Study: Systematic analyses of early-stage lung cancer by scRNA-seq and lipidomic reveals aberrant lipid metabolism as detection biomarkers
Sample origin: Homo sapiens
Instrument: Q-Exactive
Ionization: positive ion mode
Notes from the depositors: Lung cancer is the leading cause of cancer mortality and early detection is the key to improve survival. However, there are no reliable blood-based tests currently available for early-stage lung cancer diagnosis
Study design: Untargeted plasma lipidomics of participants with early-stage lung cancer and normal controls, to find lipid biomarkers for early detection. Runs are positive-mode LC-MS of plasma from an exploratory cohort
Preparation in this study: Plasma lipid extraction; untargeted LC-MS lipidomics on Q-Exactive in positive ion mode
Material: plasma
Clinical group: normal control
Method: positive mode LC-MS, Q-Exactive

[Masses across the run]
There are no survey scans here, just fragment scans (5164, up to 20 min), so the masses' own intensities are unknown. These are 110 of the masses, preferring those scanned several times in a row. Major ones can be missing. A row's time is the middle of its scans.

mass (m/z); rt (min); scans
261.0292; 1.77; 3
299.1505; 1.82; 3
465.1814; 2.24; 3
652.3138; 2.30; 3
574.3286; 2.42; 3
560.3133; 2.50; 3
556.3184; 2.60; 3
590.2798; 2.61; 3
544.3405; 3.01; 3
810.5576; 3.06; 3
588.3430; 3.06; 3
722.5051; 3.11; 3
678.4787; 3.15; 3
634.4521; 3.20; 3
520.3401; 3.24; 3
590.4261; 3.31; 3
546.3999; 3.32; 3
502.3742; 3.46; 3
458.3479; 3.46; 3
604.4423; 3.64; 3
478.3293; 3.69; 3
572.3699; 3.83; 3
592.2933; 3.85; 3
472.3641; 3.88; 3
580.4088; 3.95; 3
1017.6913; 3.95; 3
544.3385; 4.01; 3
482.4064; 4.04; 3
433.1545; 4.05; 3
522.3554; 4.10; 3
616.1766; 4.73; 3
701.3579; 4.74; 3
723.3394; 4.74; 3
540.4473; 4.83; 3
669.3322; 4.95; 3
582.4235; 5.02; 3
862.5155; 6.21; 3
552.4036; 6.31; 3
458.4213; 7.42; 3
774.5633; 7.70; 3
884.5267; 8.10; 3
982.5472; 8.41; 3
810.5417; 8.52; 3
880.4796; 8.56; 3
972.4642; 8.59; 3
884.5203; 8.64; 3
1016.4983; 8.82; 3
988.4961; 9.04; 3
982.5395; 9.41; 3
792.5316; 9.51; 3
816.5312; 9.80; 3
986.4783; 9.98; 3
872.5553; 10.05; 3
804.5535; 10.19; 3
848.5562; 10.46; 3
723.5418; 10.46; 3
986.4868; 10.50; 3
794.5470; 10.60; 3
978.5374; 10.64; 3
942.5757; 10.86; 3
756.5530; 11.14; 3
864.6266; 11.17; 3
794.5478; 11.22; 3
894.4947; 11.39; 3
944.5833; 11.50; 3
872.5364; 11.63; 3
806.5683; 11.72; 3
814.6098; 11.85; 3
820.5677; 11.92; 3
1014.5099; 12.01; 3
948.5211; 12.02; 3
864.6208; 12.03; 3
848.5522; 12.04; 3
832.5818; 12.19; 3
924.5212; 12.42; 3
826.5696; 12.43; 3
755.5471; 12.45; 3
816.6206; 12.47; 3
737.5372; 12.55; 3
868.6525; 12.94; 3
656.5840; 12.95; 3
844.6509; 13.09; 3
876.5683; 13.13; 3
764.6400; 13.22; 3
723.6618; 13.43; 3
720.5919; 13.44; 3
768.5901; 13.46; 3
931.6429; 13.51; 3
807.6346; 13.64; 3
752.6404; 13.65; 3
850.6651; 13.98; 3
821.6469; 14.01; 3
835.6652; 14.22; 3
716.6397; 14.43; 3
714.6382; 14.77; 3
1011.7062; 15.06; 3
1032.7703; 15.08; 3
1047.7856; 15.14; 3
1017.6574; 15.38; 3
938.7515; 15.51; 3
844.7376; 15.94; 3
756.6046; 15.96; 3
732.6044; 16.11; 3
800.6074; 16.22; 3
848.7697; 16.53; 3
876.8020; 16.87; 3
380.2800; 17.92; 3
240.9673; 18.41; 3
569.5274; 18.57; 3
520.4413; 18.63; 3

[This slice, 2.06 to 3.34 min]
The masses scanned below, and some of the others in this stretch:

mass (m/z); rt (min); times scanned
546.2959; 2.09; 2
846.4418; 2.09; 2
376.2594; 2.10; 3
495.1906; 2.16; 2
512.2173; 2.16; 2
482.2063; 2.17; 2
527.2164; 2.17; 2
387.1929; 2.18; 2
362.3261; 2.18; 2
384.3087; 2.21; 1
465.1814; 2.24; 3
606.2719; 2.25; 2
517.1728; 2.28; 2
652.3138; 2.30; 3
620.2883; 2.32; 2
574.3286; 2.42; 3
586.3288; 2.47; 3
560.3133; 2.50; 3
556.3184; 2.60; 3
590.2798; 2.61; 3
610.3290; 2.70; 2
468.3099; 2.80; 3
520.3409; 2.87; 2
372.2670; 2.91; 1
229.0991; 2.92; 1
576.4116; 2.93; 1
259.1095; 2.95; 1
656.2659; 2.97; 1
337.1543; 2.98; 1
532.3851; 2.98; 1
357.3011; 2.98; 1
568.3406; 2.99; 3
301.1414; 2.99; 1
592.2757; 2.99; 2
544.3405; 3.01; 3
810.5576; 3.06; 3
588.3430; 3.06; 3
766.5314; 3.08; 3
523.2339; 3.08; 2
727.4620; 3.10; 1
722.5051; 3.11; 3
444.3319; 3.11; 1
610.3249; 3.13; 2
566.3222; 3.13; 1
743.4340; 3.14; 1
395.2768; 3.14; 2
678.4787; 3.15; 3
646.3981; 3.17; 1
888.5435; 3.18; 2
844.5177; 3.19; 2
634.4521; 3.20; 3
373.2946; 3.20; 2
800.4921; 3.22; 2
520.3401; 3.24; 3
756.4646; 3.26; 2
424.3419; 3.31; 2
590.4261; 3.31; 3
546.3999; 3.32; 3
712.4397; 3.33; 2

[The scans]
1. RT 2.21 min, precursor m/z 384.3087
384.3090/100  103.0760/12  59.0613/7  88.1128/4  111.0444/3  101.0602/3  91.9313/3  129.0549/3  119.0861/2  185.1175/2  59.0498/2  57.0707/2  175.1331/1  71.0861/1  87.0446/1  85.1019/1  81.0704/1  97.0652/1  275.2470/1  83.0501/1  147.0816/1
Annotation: Composition C20H43NNaO4+; not identified further. Another ion of the same compound would help confirm this. Confidence 0.91.
Annotated peaks:
- 57.0707 C4H9+
- 59.0498 C3H7O+
- 71.0861 C5H11+
- 81.0704 C6H9+
- 83.0501 C5H7O+
- 85.1019 C6H13+
- 87.0446 C4H7O2+
- 88.1128 C5H14N+
- 97.0652 C6H9O+
- 101.0602 C5H9O2+
- 103.0760 C5H11O2+
- 111.0444 C6H7O2+
- 119.0861 C9H11+
- 129.0549 C6H9O3+
- 175.1331 C9H19O3+
- 185.1175 C10H17O3+
- 384.3090 precursor

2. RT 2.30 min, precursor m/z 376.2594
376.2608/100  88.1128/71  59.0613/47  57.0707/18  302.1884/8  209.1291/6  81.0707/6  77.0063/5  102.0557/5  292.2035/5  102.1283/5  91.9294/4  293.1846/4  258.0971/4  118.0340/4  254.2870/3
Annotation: [M+H]+ of C21H33N3O3; best candidate, uncertain: CC(C)(C)C(=O)Nc1cc(NC(=O)C(C)(C)C)cc(NC(=O)C(C)(C)C)c1. A better scan would help confirm this. Confidence 0.60.
Chance of each structure for C21H33N3O3 [M+H]+:
- CC(C)(C)C(=O)Nc1cc(NC(=O)C(C)(C)C)cc(NC(=O)C(C)(C)C)c1, p=60%
- CC(C)(C)C(=O)Nc1cccc(NC(=O)C(C)(C)C)c1NC(=O)C(C)(C)C, p=4%
- N-[3,5-bis(2-methylbutanoylamino)phenyl]-2-methylbutanamide, CCC(C)C(=O)Nc1cc(NC(=O)C(C)CC)cc(NC(=O)C(C)CC)c1, p=3%
- CC(C)CC(=O)Nc1cc(NC(=O)C(C)(C)C)cc(NC(=O)C(C)(C)C)c1, p=3%
- none of these, p=30%
Annotated peaks:
- 57.0707 C4H9+
- 59.0613 C2H7N2+
- 81.0707 C6H9+
- 88.1128 C5H14N+
- 102.0557 C4H8NO2+
- 102.1283 C6H16N+
- 209.1291 C11H17N2O2+ loss of C10H17NO
- 292.2035 C16H26N3O2+ loss of C5H8O
- 302.1884 C17H24N3O2+ loss of C4H10O
- 376.2608 precursor

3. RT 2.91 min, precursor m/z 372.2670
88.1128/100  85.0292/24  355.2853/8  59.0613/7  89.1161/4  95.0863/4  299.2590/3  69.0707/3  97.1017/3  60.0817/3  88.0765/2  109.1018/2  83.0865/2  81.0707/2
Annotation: By mass alone: 88.1128 C5H14N+, 85.0292 C4H5O2+, 59.0613 C2H7N2+. Often a marker: 85.0292 (the acylcarnitine marker); isomers are possible.

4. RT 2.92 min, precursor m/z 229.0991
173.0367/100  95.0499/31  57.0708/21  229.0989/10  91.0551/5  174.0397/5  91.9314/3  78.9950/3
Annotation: C11H18O3P+; most likely C11H17O3P as [M+H]+. No structure assigned. Confidence 0.85.
Chance of each structure for C11H17O3P [M+H]+:
- (4-tert-butylphenoxy)-methylphosphinic acid, CC(C)(C)c1ccc(OP(C)(=O)O)cc1, p=10%
- [butoxy(methyl)phosphoryl]oxybenzene, CCCCOP(C)(=O)Oc1ccccc1, p=5%
- none of these, p=85%
Annotated peaks:
- 57.0708 C4H9+ loss of C7H9O3P
- 91.0551 C7H7+ loss of C4H11O3P
- 173.0367 C7H10O3P+ loss of C4H8
- 229.0989 precursor

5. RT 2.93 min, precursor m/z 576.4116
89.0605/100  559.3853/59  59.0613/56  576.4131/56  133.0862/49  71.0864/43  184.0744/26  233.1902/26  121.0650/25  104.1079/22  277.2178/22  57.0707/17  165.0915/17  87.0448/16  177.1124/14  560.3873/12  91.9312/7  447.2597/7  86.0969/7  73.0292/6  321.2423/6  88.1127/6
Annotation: Composition C30H58NO9+; not identified further. Confidence 1.00.
Annotated peaks:
- 57.0707 C4H9+
- 71.0864 C5H11+
- 73.0292 C3H5O2+
- 87.0448 C4H7O2+
- 89.0605 C4H9O2+
- 121.0650 C8H9O+
- 133.0862 C6H13O3+
- 165.0915 C10H13O2+
- 177.1124 C8H17O4+
- 233.1902 C16H25O+
- 277.2178 C18H29O2+
- 447.2597 C22H39O9+ loss of C8H19N
- 559.3853 C30H55O9+ loss of NH3
- 576.4131 precursor

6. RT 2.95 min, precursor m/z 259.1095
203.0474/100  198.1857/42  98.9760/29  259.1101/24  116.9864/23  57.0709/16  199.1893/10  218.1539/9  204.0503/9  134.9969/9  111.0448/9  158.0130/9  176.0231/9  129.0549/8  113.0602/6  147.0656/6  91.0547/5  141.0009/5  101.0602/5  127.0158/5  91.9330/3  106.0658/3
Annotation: [M+H]+ of C12H19O4P; best candidate, uncertain: (4-tert-butylphenyl) dimethyl phosphate, COP(=O)(OC)Oc1ccc(C(C)(C)C)cc1. Confidence 0.62.
Chance of each structure for C12H19O4P [M+H]+:
- (4-tert-butylphenyl) dimethyl phosphate, COP(=O)(OC)Oc1ccc(C(C)(C)C)cc1, p=62%
- none of these, p=38%
Annotated peaks:
- 57.0709 C4H9+
- 91.0547 C7H7+ loss of C5H13O4P
- 127.0158 C2H8O4P+ loss of C10H12
- 203.0474 C8H12O4P+ loss of C4H8
- 259.1101 precursor

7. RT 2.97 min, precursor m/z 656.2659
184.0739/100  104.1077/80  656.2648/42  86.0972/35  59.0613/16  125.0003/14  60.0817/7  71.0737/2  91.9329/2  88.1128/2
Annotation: By mass alone: 104.1077 C5H14NO+, 86.0972 C5H12N+, 60.0817 C3H10N+, 59.0613 C2H7N2+. Often a marker: 104.1077 (choline); isomers are possible.

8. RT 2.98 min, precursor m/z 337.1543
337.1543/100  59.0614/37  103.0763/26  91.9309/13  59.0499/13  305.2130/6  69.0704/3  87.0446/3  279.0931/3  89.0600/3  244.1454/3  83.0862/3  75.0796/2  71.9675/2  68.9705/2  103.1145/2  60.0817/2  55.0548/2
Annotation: Composition C16H27NaO4P+; not identified further. Another ion of the same compound would help confirm this.

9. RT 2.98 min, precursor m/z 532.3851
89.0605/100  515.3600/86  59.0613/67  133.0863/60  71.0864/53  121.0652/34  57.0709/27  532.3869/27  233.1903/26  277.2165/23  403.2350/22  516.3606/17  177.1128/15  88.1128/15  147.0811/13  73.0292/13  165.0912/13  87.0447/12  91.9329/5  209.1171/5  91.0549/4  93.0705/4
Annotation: [M+NH4]+ of C28H50O8, probably CC(C)(C)CC(C)(C)c1ccc(OCCOCCOCCOCCOCCOCCOCCO)cc1. Confidence 0.71. Class: Benzene and substituted derivatives.
Chance of each structure for C28H50O8 [M+NH4]+:
- CC(C)(C)CC(C)(C)c1ccc(OCCOCCOCCOCCOCCOCCOCCO)cc1, p=71%
- CCCCCCCCc1ccc(OCCOCCOCCOCCOCCOCCOCCO)cc1, p=6%
- none of these, p=23%
Annotated peaks:
- 57.0709 C4H9+ from *C(C)(C)C
- 71.0864 C5H11+ from *CC(C)(C)C
- 73.0292 C3H5O2+
- 87.0447 C4H7O2+
- 91.0549 C7H7+
- 93.0705 C7H9+
- 121.0652 C8H9O+
- 147.0811 C10H11O+
- 165.0912 C10H13O2+
- 209.1171 C12H17O3+
- 233.1903 C16H25O+ from *CCOc1ccc(C(C)(C)CC(C)(C)C)cc1
- 277.2165 C18H29O2+ from *CCOCCOc1ccc(C(C)(C)CC(C)(C)C)cc1
- 403.2350 C20H35O8+ from *c1ccc(OCCOCCOCCOCCOCCOCCOCCO)cc1
- 515.3600 C28H51O8+ loss of NH3
- 532.3869 precursor

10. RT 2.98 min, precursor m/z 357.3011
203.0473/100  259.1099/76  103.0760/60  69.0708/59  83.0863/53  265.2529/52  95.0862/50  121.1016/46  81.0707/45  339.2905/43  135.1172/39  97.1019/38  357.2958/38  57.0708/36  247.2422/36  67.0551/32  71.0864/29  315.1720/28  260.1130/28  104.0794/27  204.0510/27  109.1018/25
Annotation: Composition C21H41O4+; not identified further. Confidence 1.00. Class: Glycerolipids.
Annotated peaks:
- 57.0708 C4H9+
- 67.0551 C5H7+
- 69.0708 C5H9+
- 71.0864 C5H11+
- 81.0707 C6H9+
- 83.0863 C6H11+
- 95.0862 C7H11+
- 97.1019 C7H13+
- 103.0760 C5H11O2+
- 109.1018 C8H13+
- 121.1016 C9H13+
- 135.1172 C10H15+
- 247.2422 C18H31+
- 265.2529 C18H33O+ loss of C3H8O3
- 339.2905 C21H39O3+ loss of H2O

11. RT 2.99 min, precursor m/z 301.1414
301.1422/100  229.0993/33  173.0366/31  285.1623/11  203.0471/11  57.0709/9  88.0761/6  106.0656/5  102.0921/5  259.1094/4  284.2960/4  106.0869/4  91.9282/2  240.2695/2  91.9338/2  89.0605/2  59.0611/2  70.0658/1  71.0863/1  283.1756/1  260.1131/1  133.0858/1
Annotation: By mass alone: 106.0869 C4H12NO2+, 106.0656 C7H8N+, 89.0605 C4H9O2+, 88.0761 C4H10NO+, 57.0709 C4H9+.

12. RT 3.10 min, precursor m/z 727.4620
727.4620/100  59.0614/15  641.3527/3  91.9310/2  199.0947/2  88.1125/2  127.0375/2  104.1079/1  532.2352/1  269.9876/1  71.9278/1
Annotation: Composition C37H68NaO12+; not identified further. Another ion of the same compound would help confirm this.

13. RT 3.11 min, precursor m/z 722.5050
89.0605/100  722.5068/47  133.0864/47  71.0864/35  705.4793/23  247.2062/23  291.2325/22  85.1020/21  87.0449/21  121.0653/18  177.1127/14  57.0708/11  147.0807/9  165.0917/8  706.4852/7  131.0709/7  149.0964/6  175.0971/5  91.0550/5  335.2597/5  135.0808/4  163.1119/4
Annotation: [M+NH4]+ of C37H68O12; a weak lead is CCCCCCCCCc1ccc(OCCOCCOCCOCCOCCOCCOCCOCCOCCOCCOCCO)cc1 or something close to it. Confidence 0.52. Class: Phenol ethers.
Chance of each structure for C37H68O12 [M+NH4]+:
- CCCCCCCCCc1ccc(OCCOCCOCCOCCOCCOCCOCCOCCOCCOCCOCCO)cc1, p=37%
- CCCCCCC(C)(C)c1ccc(OCCOCCOCCOCCOCCOCCOCCOCCOCCOCCOCCO)cc1, p=11%
- CCC(C)CCC(CC)c1ccc(OCCOCCOCCOCCOCCOCCOCCOCCOCCOCCOCCO)cc1, p=6%
- none of these, p=46%
Annotated peaks:
- 57.0708 C4H9+
- 71.0864 C5H11+
- 85.1020 C6H13+
- 87.0449 C4H7O2+
- 89.0605 C4H9O2+
- 91.0550 C7H7+
- 121.0653 C8H9O+
- 131.0709 C6H11O3+
- 133.0864 C6H13O3+
- 135.0808 C9H11O+
- 147.0807 C10H11O+
- 149.0964 C10H13O+
- 165.0917 C10H13O2+
- 175.0971 C8H15O4+
- 177.1127 C8H17O4+
- 247.2062 C17H27O+
- 291.2325 C19H31O2+
- 335.2597 C21H35O3+
- 705.4793 C37H69O12+ loss of NH3
- 722.5068 precursor

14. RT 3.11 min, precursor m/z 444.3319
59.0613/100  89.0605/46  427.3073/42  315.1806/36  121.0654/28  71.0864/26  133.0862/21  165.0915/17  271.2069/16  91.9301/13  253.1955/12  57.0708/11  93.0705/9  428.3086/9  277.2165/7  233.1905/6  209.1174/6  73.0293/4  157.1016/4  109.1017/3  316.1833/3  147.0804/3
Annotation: Composition C24H46NO6+; not identified further. Confidence 1.00.
Annotated peaks:
- 57.0708 C4H9+
- 71.0864 C5H11+
- 93.0705 C7H9+
- 121.0654 C8H9O+
- 165.0915 C10H13O2+
- 209.1174 C12H17O3+
- 233.1905 C16H25O+
- 315.1806 C16H27O6+ loss of C8H19N
- 427.3073 C24H43O6+ loss of NH3

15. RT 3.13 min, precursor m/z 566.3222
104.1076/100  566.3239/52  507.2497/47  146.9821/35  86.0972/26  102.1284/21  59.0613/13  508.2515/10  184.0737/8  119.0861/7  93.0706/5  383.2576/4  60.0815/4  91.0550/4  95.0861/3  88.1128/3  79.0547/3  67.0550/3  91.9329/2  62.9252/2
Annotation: A weak lead: LPC 20:4, C28H50NO7P, [M+Na]+. Confidence 0.54.
Annotated peaks:
- 86.0972 C5H12N+
- 93.0706 C7H9+
- 102.1284 C6H16N+
- 104.1076 C5H14NO+
- 119.0861 C9H11+
- 146.9821 C2H5NaO4P+
- 507.2497 C25H41NaO7P+ loss of C3H9N
- 566.3239 precursor

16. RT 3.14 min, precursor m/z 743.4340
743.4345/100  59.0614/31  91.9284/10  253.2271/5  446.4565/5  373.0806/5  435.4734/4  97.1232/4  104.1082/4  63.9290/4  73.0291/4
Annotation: Comes out with scan 13, and together they fit one molecule, C37H68O12, as [M+NH4]+ there and [M+K]+ here. The ion is then C37H68KO12+.

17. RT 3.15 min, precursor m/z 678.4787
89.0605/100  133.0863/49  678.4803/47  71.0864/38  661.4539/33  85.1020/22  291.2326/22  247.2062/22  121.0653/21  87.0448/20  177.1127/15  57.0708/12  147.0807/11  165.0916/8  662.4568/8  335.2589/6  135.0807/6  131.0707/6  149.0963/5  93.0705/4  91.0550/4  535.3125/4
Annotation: C35H68NO11+; most likely C35H64O11 as [M+NH4]+. No structure assigned. Confidence 0.97. Class: Phenol ethers.
Chance of each structure for C35H64O11 [M+NH4]+:
- CCCCCCCCCc1ccc(OCCOCCOCCOCCOCCOCCOCCOCCOCCOCCO)cc1, p=29%
- CCCCCCC(C)(C)c1ccc(OCCOCCOCCOCCOCCOCCOCCOCCOCCOCCO)cc1, p=14%
- CC(C)C(C)CC(C)(C)c1ccc(OCCOCCOCCOCCOCCOCCOCCOCCOCCOCCO)cc1, p=6%
- CC(C)CCCCCCc1ccc(OCCOCCOCCOCCOCCOCCOCCOCCOCCOCCO)cc1, p=3%
- none of these, p=48%
Annotated peaks:
- 57.0708 C4H9+
- 71.0864 C5H11+
- 85.1020 C6H13+
- 87.0448 C4H7O2+
- 89.0605 C4H9O2+
- 91.0550 C7H7+
- 93.0705 C7H9+
- 121.0653 C8H9O+
- 131.0707 C6H11O3+
- 133.0863 C6H13O3+
- 135.0807 C9H11O+
- 147.0807 C10H11O+
- 149.0963 C10H13O+
- 165.0916 C10H13O2+
- 177.1127 C8H17O4+
- 247.2062 C17H27O+
- 291.2326 C19H31O2+
- 335.2589 C21H35O3+
- 661.4539 C35H65O11+ loss of NH3
- 678.4803 precursor

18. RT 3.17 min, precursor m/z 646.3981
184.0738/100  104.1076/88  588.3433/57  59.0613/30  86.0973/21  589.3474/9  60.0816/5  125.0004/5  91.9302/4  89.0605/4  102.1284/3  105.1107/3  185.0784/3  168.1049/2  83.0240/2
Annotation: By mass alone: 104.1076 C5H14NO+, 86.0973 C5H12N+, 60.0816 C3H10N+, 59.0613 C2H7N2+. Often a marker: 104.1076 (choline); isomers are possible.

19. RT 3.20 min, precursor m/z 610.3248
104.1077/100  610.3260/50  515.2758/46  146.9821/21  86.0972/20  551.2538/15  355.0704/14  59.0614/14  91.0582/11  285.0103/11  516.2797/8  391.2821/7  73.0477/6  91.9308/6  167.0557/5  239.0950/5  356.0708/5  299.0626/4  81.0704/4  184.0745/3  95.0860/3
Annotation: Losses from the precursor: C3H9N to 551.2538. By mass alone: 104.1077 C5H14NO+, 86.0972 C5H12N+, 59.0614 C2H7N2+. Often a marker: 104.1077 (choline); isomers are possible.

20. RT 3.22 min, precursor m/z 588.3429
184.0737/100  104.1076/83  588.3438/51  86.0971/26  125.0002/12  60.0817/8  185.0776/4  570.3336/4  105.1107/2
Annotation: By mass alone: 104.1076 C5H14NO+, 86.0971 C5H12N+, 60.0817 C3H10N+. Often a marker: 104.1076 (choline); isomers are possible.

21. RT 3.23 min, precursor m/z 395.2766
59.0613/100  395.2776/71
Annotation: Composition C21H40NaO5+; not identified further. Another ion of the same compound would help confirm this. Some main peaks are unassigned, so the spectrum may be mixed.

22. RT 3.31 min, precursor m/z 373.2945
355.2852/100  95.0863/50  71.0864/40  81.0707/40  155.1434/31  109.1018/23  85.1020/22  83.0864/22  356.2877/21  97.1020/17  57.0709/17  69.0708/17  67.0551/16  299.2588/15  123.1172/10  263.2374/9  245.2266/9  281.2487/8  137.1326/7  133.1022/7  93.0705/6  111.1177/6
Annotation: [M+H]+ of MG 18:1;O, C21H40O5. Confidence 0.91.
Annotated peaks:
- 57.0709 C4H9+
- 67.0551 C5H7+
- 69.0708 C5H9+
- 71.0864 C5H11+
- 81.0707 C6H9+
- 83.0864 C6H11+
- 85.1020 C6H13+
- 93.0705 C7H9+
- 95.0863 C7H11+
- 97.1020 C7H13+
- 109.1018 C8H13+
- 111.1177 C8H15+
- 123.1172 C9H15+
- 133.1022 C10H13+
- 137.1326 C10H17+
- 155.1434 C10H19O+
- 245.2266 C18H29+
- 263.2374 C18H31O+
- 281.2487 C18H33O2+ loss of C3H8O3
- 299.2588 C18H35O3+ loss of C3H6O2
- 355.2852 C21H39O4+ loss of H2O

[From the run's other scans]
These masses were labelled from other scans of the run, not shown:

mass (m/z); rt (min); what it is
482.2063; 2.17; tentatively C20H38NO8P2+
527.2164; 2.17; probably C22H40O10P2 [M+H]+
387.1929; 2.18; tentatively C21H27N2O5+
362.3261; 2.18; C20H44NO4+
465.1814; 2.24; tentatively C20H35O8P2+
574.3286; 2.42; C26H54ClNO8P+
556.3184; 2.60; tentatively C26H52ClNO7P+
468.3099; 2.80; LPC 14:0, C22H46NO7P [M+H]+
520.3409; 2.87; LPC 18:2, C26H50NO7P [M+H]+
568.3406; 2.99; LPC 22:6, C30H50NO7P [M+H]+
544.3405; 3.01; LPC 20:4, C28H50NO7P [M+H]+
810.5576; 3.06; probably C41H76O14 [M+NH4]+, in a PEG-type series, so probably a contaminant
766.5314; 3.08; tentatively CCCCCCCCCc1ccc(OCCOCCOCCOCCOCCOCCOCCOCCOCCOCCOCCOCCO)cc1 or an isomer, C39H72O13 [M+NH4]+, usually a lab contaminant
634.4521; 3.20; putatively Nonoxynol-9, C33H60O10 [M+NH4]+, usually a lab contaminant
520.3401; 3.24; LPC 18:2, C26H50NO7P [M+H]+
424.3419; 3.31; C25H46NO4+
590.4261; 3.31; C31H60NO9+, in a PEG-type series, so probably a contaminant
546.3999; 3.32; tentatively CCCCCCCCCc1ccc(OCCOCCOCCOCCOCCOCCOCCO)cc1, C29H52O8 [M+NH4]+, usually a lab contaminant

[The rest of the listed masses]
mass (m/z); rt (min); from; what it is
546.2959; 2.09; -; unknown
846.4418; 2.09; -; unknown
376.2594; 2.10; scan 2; tentatively CC(C)(C)C(=O)Nc1cc(NC(=O)C(C)(C)C)cc(NC(=O)C(C)(C)C)c1, C21H33N3O3 [M+H]+, usually a lab contaminant
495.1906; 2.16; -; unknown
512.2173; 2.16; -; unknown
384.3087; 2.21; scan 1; probably C20H43NNaO4+
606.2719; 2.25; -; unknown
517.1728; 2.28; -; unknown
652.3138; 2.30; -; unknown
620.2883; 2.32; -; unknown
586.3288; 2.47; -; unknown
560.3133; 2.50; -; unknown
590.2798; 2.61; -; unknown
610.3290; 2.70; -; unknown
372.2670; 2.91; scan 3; unknown
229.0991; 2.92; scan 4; probably C11H17O3P [M+H]+
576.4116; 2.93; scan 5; C30H58NO9+
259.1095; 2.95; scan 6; tentatively (4-tert-butylphenyl) dimethyl phosphate, C12H19O4P [M+H]+
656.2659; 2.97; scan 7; unknown
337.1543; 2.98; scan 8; probably C16H27NaO4P+
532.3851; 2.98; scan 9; likely CC(C)(C)CC(C)(C)c1ccc(OCCOCCOCCOCCOCCOCCOCCO)cc1, C28H50O8 [M+NH4]+, usually a lab contaminant
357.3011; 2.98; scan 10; C21H41O4+
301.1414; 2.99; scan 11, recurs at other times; unknown (perhaps background, or a peak's tail)
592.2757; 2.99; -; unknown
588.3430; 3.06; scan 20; unknown
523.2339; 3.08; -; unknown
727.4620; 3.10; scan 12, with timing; probably [M+Na]+ of the molecule that gives 722.5051 (C37H68O12), usually a lab contaminant
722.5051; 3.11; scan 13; tentatively CCCCCCCCCc1ccc(OCCOCCOCCOCCOCCOCCOCCOCCOCCOCCOCCO)cc1 or an isomer, C37H68O12 [M+NH4]+, usually a lab contaminant
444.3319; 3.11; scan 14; C24H46NO6+
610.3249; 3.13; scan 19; unknown
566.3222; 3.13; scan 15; tentatively LPC 20:4, C28H50NO7P [M+Na]+
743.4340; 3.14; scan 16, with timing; probably [M+K]+ of the molecule that gives 722.5051 (C37H68O12), usually a lab contaminant
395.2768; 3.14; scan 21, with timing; probably [M+Na]+ of the molecule that gives 373.2946 (MG 18:1;O)
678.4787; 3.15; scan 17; probably C35H64O11 [M+NH4]+, in a PEG-type series, so probably a contaminant
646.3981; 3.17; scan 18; unknown
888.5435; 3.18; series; probably a PEG-type polymer or detergent, in a series with steps of C2H4O
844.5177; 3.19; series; probably a PEG-type polymer or detergent, in a series with steps of C2H4O
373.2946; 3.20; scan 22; MG 18:1;O, C21H40O5 [M+H]+
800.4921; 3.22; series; probably a PEG-type polymer or detergent, in a series with steps of C2H4O
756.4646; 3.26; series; probably a PEG-type polymer or detergent, in a series with steps of C2H4O
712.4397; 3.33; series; probably a PEG-type polymer or detergent, in a series with steps of C2H4O

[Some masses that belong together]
- At 3.11 min, 3 masses probably come from one molecule, tentatively CCCCCCCCCc1ccc(OCCOCCOCCOCCOCCOCCOCCOCCOCCOCCOCCO)cc1 or an isomer (C37H68O12), usually a lab contaminant: 722.5051 [M+NH4]+, 727.4620 [M+Na]+ and 743.4340 [M+K]+.
- At 3.20 min, 2 masses probably come from one molecule, MG 18:1;O (C21H40O5): 373.2946 [M+H]+ and 395.2768 [M+Na]+.